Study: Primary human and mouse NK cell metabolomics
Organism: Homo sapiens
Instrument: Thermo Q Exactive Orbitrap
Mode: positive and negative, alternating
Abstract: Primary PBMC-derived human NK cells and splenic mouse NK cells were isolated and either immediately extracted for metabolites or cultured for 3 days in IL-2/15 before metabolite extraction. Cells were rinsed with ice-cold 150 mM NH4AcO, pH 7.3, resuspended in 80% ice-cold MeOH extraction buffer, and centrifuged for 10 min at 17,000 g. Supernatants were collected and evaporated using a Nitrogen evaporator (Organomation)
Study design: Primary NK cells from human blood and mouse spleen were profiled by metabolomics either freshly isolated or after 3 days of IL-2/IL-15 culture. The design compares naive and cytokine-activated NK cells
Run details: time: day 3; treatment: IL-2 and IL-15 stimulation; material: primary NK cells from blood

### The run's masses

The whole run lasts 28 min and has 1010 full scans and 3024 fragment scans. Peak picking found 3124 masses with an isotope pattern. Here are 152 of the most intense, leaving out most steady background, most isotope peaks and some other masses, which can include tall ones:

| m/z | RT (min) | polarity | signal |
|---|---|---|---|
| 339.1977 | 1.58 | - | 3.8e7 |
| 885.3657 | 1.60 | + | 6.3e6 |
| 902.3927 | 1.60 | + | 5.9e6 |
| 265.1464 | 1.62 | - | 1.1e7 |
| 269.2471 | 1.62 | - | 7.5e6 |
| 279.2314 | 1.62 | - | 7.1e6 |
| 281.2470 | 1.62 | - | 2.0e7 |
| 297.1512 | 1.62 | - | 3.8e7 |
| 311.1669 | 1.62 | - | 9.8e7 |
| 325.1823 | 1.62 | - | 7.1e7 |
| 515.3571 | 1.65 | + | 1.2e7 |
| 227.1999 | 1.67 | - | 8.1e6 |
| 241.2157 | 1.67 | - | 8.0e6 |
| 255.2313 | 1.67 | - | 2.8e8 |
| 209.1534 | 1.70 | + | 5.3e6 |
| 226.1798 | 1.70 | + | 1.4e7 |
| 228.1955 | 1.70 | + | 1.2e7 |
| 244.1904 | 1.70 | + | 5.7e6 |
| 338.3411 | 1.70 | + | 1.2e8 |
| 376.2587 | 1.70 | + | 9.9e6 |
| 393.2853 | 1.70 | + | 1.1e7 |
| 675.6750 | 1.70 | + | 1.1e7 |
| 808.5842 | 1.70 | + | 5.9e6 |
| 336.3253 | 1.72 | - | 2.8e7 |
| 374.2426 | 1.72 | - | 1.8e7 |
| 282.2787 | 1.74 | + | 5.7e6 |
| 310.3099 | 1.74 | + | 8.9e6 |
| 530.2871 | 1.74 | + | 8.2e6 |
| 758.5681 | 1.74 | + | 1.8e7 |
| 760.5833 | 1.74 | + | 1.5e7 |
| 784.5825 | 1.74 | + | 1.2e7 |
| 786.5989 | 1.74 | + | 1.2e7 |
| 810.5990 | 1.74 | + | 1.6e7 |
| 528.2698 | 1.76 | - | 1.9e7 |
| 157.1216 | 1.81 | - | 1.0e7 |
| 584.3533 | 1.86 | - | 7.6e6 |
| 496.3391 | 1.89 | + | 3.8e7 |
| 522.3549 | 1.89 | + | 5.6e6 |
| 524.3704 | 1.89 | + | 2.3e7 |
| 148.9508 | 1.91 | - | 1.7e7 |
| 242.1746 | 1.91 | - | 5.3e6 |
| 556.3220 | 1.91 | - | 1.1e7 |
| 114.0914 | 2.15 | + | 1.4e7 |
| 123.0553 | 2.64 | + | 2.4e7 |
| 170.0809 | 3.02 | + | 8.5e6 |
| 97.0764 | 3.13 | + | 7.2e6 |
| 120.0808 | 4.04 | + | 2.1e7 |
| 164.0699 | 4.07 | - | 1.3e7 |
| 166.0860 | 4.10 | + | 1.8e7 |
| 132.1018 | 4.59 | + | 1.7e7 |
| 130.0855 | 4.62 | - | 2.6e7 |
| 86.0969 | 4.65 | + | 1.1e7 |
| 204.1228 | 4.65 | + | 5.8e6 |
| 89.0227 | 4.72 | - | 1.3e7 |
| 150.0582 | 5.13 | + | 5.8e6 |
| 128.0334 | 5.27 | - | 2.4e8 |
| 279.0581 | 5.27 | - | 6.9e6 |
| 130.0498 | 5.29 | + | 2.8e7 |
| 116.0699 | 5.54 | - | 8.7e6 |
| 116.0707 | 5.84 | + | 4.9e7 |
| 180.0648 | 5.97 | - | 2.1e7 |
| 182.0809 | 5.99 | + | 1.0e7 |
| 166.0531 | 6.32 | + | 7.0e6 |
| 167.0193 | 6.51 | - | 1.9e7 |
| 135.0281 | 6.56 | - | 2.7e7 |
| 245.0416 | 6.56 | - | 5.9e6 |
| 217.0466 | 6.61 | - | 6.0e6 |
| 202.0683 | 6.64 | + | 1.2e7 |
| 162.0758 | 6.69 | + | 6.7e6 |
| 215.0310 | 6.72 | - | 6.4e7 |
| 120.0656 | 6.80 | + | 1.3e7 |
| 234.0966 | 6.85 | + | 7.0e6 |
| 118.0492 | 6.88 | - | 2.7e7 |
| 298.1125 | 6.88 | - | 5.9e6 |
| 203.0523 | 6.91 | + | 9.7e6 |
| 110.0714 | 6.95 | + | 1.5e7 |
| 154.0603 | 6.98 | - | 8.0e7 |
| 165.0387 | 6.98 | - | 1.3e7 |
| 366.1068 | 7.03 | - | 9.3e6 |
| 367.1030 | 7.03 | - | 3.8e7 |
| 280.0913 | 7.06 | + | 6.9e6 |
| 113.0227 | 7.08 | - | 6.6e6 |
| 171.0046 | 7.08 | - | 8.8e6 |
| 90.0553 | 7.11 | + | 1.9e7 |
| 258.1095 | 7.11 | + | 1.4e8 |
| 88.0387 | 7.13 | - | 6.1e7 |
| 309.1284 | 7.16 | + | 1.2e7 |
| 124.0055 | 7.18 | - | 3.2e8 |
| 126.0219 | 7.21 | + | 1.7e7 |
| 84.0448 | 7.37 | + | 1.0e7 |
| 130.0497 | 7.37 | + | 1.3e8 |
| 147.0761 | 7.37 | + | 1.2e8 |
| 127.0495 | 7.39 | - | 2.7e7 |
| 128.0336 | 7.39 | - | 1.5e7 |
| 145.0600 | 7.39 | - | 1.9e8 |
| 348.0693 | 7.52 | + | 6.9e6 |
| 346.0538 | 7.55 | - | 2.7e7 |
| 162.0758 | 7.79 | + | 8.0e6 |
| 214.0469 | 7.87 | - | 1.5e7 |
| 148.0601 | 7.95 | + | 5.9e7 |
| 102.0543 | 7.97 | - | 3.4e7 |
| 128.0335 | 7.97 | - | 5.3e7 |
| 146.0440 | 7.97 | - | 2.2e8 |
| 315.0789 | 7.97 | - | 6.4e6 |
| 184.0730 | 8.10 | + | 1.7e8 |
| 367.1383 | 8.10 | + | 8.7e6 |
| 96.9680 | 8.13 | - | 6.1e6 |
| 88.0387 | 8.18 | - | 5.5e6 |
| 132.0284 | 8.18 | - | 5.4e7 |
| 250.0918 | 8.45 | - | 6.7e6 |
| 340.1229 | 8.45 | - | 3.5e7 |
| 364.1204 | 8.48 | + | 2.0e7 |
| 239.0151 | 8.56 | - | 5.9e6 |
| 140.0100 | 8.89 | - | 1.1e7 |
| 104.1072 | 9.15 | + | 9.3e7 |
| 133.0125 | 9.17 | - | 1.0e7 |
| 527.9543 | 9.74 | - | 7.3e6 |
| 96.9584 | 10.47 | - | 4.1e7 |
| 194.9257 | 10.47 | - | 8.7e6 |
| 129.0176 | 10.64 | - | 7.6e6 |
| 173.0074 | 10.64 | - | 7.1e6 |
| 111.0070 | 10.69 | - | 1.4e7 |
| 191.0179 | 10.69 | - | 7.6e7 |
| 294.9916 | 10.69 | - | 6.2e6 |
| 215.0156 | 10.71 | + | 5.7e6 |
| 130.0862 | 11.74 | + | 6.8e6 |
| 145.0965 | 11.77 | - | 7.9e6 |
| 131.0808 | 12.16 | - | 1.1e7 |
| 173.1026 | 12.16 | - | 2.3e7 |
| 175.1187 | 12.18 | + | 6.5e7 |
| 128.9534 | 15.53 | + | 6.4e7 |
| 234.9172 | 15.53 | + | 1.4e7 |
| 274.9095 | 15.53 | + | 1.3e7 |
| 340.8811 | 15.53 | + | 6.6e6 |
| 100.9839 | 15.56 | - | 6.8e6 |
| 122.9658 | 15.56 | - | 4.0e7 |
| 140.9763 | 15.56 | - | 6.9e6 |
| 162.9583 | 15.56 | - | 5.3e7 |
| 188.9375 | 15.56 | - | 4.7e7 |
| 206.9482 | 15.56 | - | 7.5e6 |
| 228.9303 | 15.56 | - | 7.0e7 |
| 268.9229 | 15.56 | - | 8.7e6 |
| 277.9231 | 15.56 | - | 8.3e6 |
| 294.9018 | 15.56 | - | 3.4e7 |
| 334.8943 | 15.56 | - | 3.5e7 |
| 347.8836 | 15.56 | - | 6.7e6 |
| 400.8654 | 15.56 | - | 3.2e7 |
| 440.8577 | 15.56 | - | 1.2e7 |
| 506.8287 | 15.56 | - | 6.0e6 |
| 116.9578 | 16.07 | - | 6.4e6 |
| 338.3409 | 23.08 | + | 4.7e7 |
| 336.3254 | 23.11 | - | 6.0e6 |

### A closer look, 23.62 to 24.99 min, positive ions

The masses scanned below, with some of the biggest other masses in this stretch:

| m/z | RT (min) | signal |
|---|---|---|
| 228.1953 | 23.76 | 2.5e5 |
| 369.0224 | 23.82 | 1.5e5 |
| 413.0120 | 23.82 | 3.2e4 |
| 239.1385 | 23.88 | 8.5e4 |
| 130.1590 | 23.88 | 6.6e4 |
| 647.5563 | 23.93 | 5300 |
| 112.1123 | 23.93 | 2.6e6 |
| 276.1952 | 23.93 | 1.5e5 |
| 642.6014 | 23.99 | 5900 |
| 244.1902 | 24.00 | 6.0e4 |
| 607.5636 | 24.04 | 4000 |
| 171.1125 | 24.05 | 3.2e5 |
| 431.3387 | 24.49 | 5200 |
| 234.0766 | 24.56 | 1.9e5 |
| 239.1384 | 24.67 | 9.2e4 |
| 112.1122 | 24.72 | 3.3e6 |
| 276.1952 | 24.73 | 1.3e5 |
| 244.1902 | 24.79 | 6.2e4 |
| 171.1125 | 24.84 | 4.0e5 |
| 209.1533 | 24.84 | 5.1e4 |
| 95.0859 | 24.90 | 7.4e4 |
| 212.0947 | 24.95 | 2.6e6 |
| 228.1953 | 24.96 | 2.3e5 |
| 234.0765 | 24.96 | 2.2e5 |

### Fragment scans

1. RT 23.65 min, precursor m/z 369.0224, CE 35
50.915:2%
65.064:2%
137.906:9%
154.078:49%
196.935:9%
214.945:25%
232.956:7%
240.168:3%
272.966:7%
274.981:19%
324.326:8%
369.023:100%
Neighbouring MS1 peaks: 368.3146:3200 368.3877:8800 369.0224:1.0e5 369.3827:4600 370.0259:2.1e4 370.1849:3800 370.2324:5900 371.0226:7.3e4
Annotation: Reads as inorganic or metal-containing ion. (p = 0.80)

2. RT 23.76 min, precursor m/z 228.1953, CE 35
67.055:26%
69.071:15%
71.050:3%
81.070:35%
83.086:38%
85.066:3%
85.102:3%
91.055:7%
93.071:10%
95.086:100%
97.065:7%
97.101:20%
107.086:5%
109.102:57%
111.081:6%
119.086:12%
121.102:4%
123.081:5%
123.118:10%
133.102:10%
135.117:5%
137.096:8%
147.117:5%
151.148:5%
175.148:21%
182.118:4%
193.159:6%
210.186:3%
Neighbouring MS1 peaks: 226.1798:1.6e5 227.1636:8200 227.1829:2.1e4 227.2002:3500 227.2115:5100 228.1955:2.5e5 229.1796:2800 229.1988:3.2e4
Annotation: Ion formula C13H26NO2+; adduct and structure open. (p = 1.00).
Peak assignments:
193.159 C13H21O+ (loss of H2O + NH3)
175.148 C13H19+ (loss of 2 H2O + NH3)
151.148 C11H19+ (loss of C2H7NO2)
147.117 C11H15+
135.117 C10H15+
133.102 C10H13+
123.118 C9H15+ (loss of C4H11NO2)
123.081 C8H11O+
119.086 C9H11+
111.081 C7H11O+ (loss of C6H15NO)
109.102 C8H13+ (loss of C5H13NO2)
107.086 C8H11+
97.101 C7H13+ (loss of C6H13NO2)
97.065 C6H9O+ (loss of C7H17NO)
95.086 C7H11+ (loss of C6H15NO2)
93.071 C7H9+
91.055 C7H7+
83.086 C6H11+ (loss of C7H15NO2)
81.070 C6H9+ (loss of C7H17NO2)
69.071 C5H9+ (loss of C8H17NO2)
67.055 C5H7+ (loss of C8H19NO2)

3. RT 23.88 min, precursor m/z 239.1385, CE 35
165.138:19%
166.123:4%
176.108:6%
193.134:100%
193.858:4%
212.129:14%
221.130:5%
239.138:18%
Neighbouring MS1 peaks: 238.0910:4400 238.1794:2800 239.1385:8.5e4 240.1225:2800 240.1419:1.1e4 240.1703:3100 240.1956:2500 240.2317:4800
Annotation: Ion formula C12H19N2O3+; adduct and structure open. (p = 0.98). Likely class: Carboxylic acids and derivatives.
Chance of each structure for C12H18N2O3 [M+H]+:
O=C(O)C1C2CNCC(C2)C2CCCC(=O)N21: 4%
2-amino-6-(2-formyl-5-methylpyrrol-1-yl)hexanoic acid, Cc1ccc(C=O)n1CCCCC(N)C(=O)O (in silico): 4%
O=C(O)C1CC2(CN1)CC1(CCCC1)NC2=O: 3%
none of these: 89%
Peak assignments:
239.138 C12H19N2O3+ precursor
221.130 C12H17N2O2+ (loss of H2O)
212.129 C11H18NO3+ (loss of HCN)
193.134 C11H17N2O+ (loss of CH2O2)
176.108 C11H14NO+ (loss of CH5NO2)
165.138 C10H17N2+ (loss of C2H2O3)

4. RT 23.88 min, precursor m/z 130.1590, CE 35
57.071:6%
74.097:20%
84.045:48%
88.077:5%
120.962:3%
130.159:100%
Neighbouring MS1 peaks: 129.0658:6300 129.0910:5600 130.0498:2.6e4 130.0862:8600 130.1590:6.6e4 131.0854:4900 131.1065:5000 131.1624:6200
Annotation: Ion formula C8H20N+; adduct and structure open.

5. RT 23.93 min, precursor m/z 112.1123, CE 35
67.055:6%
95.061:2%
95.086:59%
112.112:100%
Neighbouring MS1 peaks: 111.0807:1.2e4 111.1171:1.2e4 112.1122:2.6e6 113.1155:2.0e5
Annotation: Ion formula C7H14N+; adduct and structure open. (p = 1.00).
Peak assignments:
112.112 C7H14N+ precursor
95.086 C7H11+ (loss of NH3)
67.055 C5H7+ (loss of C2H7N)

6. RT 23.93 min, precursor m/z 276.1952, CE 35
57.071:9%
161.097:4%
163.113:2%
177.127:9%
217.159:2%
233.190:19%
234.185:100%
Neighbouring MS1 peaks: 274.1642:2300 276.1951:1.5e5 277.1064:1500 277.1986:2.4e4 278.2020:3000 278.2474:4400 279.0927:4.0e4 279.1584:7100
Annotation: Ion formula C17H26NO2+; adduct and structure open. (p = 0.99).
Peak assignments:
234.185 C15H24NO+ (loss of C2H2O)
233.190 C16H25O+ (loss of HNCO)
177.127 C12H17O+ (loss of C5H9NO)
161.097 C11H13O+ (loss of C6H13NO)
57.071 C4H9+

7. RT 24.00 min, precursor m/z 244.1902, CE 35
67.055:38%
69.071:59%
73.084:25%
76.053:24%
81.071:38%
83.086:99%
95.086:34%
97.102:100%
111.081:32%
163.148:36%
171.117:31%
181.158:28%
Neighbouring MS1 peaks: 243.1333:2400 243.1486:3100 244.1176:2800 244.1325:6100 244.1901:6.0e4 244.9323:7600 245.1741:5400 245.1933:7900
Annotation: Tentative composition C13H26NO3+. The call may need more than this one scan. (p = 0.82).
Peak assignments:
163.148 C12H19+
111.081 C7H11O+ (loss of C6H15NO2)
97.102 C7H13+ (loss of C6H13NO3)
95.086 C7H11+ (loss of C6H15NO3)
83.086 C6H11+ (loss of C7H15NO3)
81.071 C6H9+ (loss of C7H17NO3)
69.071 C5H9+ (loss of C8H17NO3)
67.055 C5H7+ (loss of C8H19NO3)

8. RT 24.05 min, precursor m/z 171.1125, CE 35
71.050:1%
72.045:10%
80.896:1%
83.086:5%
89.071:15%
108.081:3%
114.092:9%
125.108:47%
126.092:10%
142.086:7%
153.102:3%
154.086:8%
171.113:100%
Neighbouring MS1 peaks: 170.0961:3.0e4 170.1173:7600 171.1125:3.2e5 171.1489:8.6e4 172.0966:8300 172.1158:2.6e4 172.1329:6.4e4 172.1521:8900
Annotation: Ion formula C8H15N2O2+; adduct and structure open. (p = 0.99).
Peak assignments:
171.113 C8H15N2O2+ precursor
154.086 C8H12NO2+ (loss of NH3)
153.102 C8H13N2O+ (loss of H2O)
142.086 C7H12NO2+ (loss of CH3N)
126.092 C7H12NO+ (loss of CH3NO)
125.108 C7H13N2+ (loss of CH2O2)
114.092 C6H12NO+ (loss of C2H3NO)
108.081 C7H10N+ (loss of CH5NO2)
89.071 C3H9N2O+ (loss of C5H6O)
83.086 C6H11+ (loss of C2H4N2O2)
72.045 C3H6NO+ (loss of C5H9NO)

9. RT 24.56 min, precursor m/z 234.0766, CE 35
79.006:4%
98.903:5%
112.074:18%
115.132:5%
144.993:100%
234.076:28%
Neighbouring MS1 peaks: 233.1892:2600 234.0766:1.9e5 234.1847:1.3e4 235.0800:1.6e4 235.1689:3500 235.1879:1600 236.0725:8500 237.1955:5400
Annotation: Ion formula C7H17NNaO4S+; adduct and structure open. This ion alone may not settle the call. (p = 0.98).
Peak assignments:
234.076 C7H17NNaO4S+ precursor
144.993 C3H6NaO3S+ (loss of C4H11NO)
112.074 C4H11NNaO+ (loss of C3H6O3S)

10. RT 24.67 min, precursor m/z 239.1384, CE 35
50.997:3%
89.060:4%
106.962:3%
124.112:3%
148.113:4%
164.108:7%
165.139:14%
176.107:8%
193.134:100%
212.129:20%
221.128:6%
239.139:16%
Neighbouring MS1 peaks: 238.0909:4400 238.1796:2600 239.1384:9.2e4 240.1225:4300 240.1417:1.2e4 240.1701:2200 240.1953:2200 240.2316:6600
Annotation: Ion formula C12H19N2O3+; adduct and structure open. (p = 0.98). Likely class: Carboxylic acids and derivatives.
Chance of each structure for C12H18N2O3 [M+H]+:
O=C(O)C1C2CNCC(C2)C2CCCC(=O)N21: 4%
2-amino-6-(2-formyl-5-methylpyrrol-1-yl)hexanoic acid, Cc1ccc(C=O)n1CCCCC(N)C(=O)O (in silico): 4%
O=C(O)C1CC2(CN1)CC1(CCCC1)NC2=O: 3%
none of these: 89%
Peak assignments:
239.139 C12H19N2O3+ precursor
221.128 C12H17N2O2+ (loss of H2O)
212.129 C11H18NO3+ (loss of HCN)
193.134 C11H17N2O+ (loss of CH2O2)
176.107 C11H14NO+ (loss of CH5NO2)
165.139 C10H17N2+ (loss of C2H2O3)
164.108 C10H14NO+ (loss of C2H5NO2)
148.113 C10H14N+ (loss of C2H5NO3)

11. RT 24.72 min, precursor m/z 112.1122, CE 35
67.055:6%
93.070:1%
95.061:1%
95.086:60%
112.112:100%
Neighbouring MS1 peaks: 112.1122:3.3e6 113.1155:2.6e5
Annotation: Ion formula C7H14N+; adduct and structure open. (p = 1.00).
Peak assignments:
112.112 C7H14N+ precursor
95.086 C7H11+ (loss of NH3)
67.055 C5H7+ (loss of C2H7N)

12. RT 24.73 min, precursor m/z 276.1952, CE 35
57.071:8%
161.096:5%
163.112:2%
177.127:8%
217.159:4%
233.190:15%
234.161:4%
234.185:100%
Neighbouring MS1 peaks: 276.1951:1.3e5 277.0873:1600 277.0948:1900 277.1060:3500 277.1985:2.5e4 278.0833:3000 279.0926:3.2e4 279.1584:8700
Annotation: Ion formula C17H26NO2+; adduct and structure open. (p = 0.99).
Peak assignments:
234.185 C15H24NO+ (loss of C2H2O)
233.190 C16H25O+ (loss of HNCO)
177.127 C12H17O+ (loss of C5H9NO)
161.096 C11H13O+ (loss of C6H13NO)
57.071 C4H9+

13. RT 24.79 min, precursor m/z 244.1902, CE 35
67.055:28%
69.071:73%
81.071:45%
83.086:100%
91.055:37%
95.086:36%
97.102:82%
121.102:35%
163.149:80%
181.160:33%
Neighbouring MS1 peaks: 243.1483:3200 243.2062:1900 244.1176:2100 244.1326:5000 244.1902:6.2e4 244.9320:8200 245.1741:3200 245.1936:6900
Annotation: Ion formula C13H26NO3+; adduct and structure open. This scan alone may not settle the call. (p = 0.97).
Peak assignments:
181.160 C12H21O+ (loss of CH5NO2)
163.149 C12H19+
121.102 C9H13+
97.102 C7H13+ (loss of C6H13NO3)
95.086 C7H11+ (loss of C6H15NO3)
91.055 C7H7+
83.086 C6H11+ (loss of C7H15NO3)
81.071 C6H9+ (loss of C7H17NO3)
69.071 C5H9+ (loss of C8H17NO3)
67.055 C5H7+ (loss of C8H19NO3)

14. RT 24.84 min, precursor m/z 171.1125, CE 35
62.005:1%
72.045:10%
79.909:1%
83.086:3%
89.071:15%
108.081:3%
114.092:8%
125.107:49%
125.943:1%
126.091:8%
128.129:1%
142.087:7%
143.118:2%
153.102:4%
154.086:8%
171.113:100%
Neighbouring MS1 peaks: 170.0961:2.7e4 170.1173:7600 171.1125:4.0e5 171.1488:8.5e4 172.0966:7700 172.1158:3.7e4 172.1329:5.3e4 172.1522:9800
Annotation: Ion formula C8H15N2O2+; adduct and structure open. (p = 0.99).
Peak assignments:
171.113 C8H15N2O2+ precursor
154.086 C8H12NO2+ (loss of NH3)
153.102 C8H13N2O+ (loss of H2O)
142.087 C7H12NO2+ (loss of CH3N)
126.091 C7H12NO+ (loss of CH3NO)
125.107 C7H13N2+ (loss of CH2O2)
114.092 C6H12NO+ (loss of C2H3NO)
108.081 C7H10N+ (loss of CH5NO2)
89.071 C3H9N2O+ (loss of C5H6O)
83.086 C6H11+ (loss of C2H4N2O2)
72.045 C3H6NO+ (loss of C5H9NO)

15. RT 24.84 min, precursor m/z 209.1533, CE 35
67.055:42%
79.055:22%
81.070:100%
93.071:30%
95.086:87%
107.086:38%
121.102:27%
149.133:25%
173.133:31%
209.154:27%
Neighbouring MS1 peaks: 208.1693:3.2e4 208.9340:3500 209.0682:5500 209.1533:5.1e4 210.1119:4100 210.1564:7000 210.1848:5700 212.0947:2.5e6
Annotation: Ion formula C13H21O2+; adduct and structure open. (p = 1.00).
Peak assignments:
209.154 C13H21O2+ precursor
173.133 C13H17+ (loss of 2 H2O)
149.133 C11H17+ (loss of C2H4O2)
121.102 C9H13+ (loss of C4H8O2)
107.086 C8H11+ (loss of C5H10O2)
95.086 C7H11+ (loss of C6H10O2)
93.071 C7H9+ (loss of C6H12O2)
81.070 C6H9+ (loss of C7H12O2)
79.055 C6H7+ (loss of C7H14O2)
67.055 C5H7+ (loss of C8H14O2)

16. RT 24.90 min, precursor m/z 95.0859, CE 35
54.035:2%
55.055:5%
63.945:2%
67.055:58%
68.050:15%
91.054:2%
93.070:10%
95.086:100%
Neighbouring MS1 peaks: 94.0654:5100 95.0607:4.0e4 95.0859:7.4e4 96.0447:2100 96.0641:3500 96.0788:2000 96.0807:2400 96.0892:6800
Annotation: Ion formula C7H11+; adduct and structure open. (p = 0.99).
Peak assignments:
95.086 C7H11+ precursor
67.055 C5H7+ (loss of C2H4)
55.055 C4H7+ (loss of C3H4)

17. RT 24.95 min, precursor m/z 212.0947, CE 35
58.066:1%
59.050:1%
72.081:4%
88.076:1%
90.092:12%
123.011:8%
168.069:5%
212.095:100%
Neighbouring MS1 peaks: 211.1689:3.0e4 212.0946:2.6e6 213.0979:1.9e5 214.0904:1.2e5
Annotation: Ion formula C7H18NO4S+; adduct and structure open. (p = 1.00). Likely class: Organic sulfonic acids and derivatives.
Peak assignments:
212.095 C7H18NO4S+ precursor
168.069 C5H14NO3S+ (loss of C2H4O)
123.011 C3H7O3S+ (loss of C4H11NO)
90.092 C4H12NO+ (loss of C3H6O3S)
88.076 C4H10NO+ (loss of C3H8O3S)
72.081 C4H10N+ (loss of C3H8O4S)
59.050 C3H7O+ (loss of C4H11NO3S)
58.066 C3H8N+ (loss of C4H10O4S)

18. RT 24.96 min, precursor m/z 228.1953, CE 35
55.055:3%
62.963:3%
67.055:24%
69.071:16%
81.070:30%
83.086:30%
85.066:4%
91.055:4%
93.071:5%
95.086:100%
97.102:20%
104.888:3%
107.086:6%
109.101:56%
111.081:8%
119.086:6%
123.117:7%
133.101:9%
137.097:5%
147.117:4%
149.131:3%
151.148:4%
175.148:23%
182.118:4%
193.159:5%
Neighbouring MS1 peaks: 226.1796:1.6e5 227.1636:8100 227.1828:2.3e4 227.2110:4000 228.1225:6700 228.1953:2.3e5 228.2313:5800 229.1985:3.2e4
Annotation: Ion formula C13H26NO2+; adduct and structure open. (p = 1.00).
Peak assignments:
193.159 C13H21O+ (loss of H2O + NH3)
175.148 C13H19+ (loss of 2 H2O + NH3)
133.101 C10H13+
123.117 C9H15+ (loss of C4H11NO2)
119.086 C9H11+
111.081 C7H11O+ (loss of C6H15NO)
109.101 C8H13+ (loss of C5H13NO2)
107.086 C8H11+
97.102 C7H13+ (loss of C6H13NO2)
95.086 C7H11+ (loss of C6H15NO2)
93.071 C7H9+
91.055 C7H7+
83.086 C6H11+ (loss of C7H15NO2)
81.070 C6H9+ (loss of C7H17NO2)
69.071 C5H9+ (loss of C8H17NO2)
67.055 C5H7+ (loss of C8H19NO2)

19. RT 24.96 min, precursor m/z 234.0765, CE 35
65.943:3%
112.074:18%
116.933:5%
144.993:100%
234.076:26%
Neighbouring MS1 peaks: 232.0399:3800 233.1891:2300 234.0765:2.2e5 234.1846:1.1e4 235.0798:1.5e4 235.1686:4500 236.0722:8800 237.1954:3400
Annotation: Ion formula C7H17NNaO4S+; adduct and structure open. This ion alone may not settle the call. (p = 0.98).
Peak assignments:
234.076 C7H17NNaO4S+ precursor
144.993 C3H6NaO3S+ (loss of C4H11NO)
112.074 C4H11NNaO+ (loss of C3H6O3S)

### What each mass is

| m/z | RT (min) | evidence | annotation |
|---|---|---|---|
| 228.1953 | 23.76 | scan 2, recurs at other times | C13H26NO2+ (perhaps background, or a peak's tail) |
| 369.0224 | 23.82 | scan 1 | probably an inorganic or metal-containing ion |
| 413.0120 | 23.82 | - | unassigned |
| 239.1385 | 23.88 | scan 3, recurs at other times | C12H19N2O3+ (perhaps background, or a peak's tail) |
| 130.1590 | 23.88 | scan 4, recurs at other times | probably C8H20N+ (perhaps background, or a peak's tail) |
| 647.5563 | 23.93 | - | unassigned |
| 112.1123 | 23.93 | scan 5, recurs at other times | C7H14N+ (perhaps background, or a peak's tail) |
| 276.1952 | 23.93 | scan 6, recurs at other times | C17H26NO2+ (perhaps background, or a peak's tail) |
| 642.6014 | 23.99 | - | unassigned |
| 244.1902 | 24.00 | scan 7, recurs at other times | tentatively C13H26NO3+ (perhaps background, or a peak's tail) |
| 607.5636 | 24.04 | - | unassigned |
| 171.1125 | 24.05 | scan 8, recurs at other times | C8H15N2O2+ (perhaps background, or a peak's tail) |
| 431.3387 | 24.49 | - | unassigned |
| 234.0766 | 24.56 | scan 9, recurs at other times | probably C7H17NNaO4S+ (perhaps background, or a peak's tail) |
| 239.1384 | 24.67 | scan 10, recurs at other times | C12H19N2O3+ (perhaps background, or a peak's tail) |
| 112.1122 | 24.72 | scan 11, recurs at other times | C7H14N+ (perhaps background, or a peak's tail) |
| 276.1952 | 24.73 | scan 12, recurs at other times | C17H26NO2+ (perhaps background, or a peak's tail) |
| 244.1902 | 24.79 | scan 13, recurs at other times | probably C13H26NO3+ (perhaps background, or a peak's tail) |
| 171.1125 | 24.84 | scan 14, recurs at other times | C8H15N2O2+ (perhaps background, or a peak's tail) |
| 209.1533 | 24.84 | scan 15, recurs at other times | C13H21O2+ (perhaps background, or a peak's tail) |
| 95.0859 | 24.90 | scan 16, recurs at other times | C7H11+ (perhaps background, or a peak's tail) |
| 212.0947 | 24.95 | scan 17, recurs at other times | C7H18NO4S+ (perhaps background, or a peak's tail) |
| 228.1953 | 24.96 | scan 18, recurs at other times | C13H26NO2+ (perhaps background, or a peak's tail) |
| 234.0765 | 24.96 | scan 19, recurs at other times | probably C7H17NNaO4S+ (perhaps background, or a peak's tail) |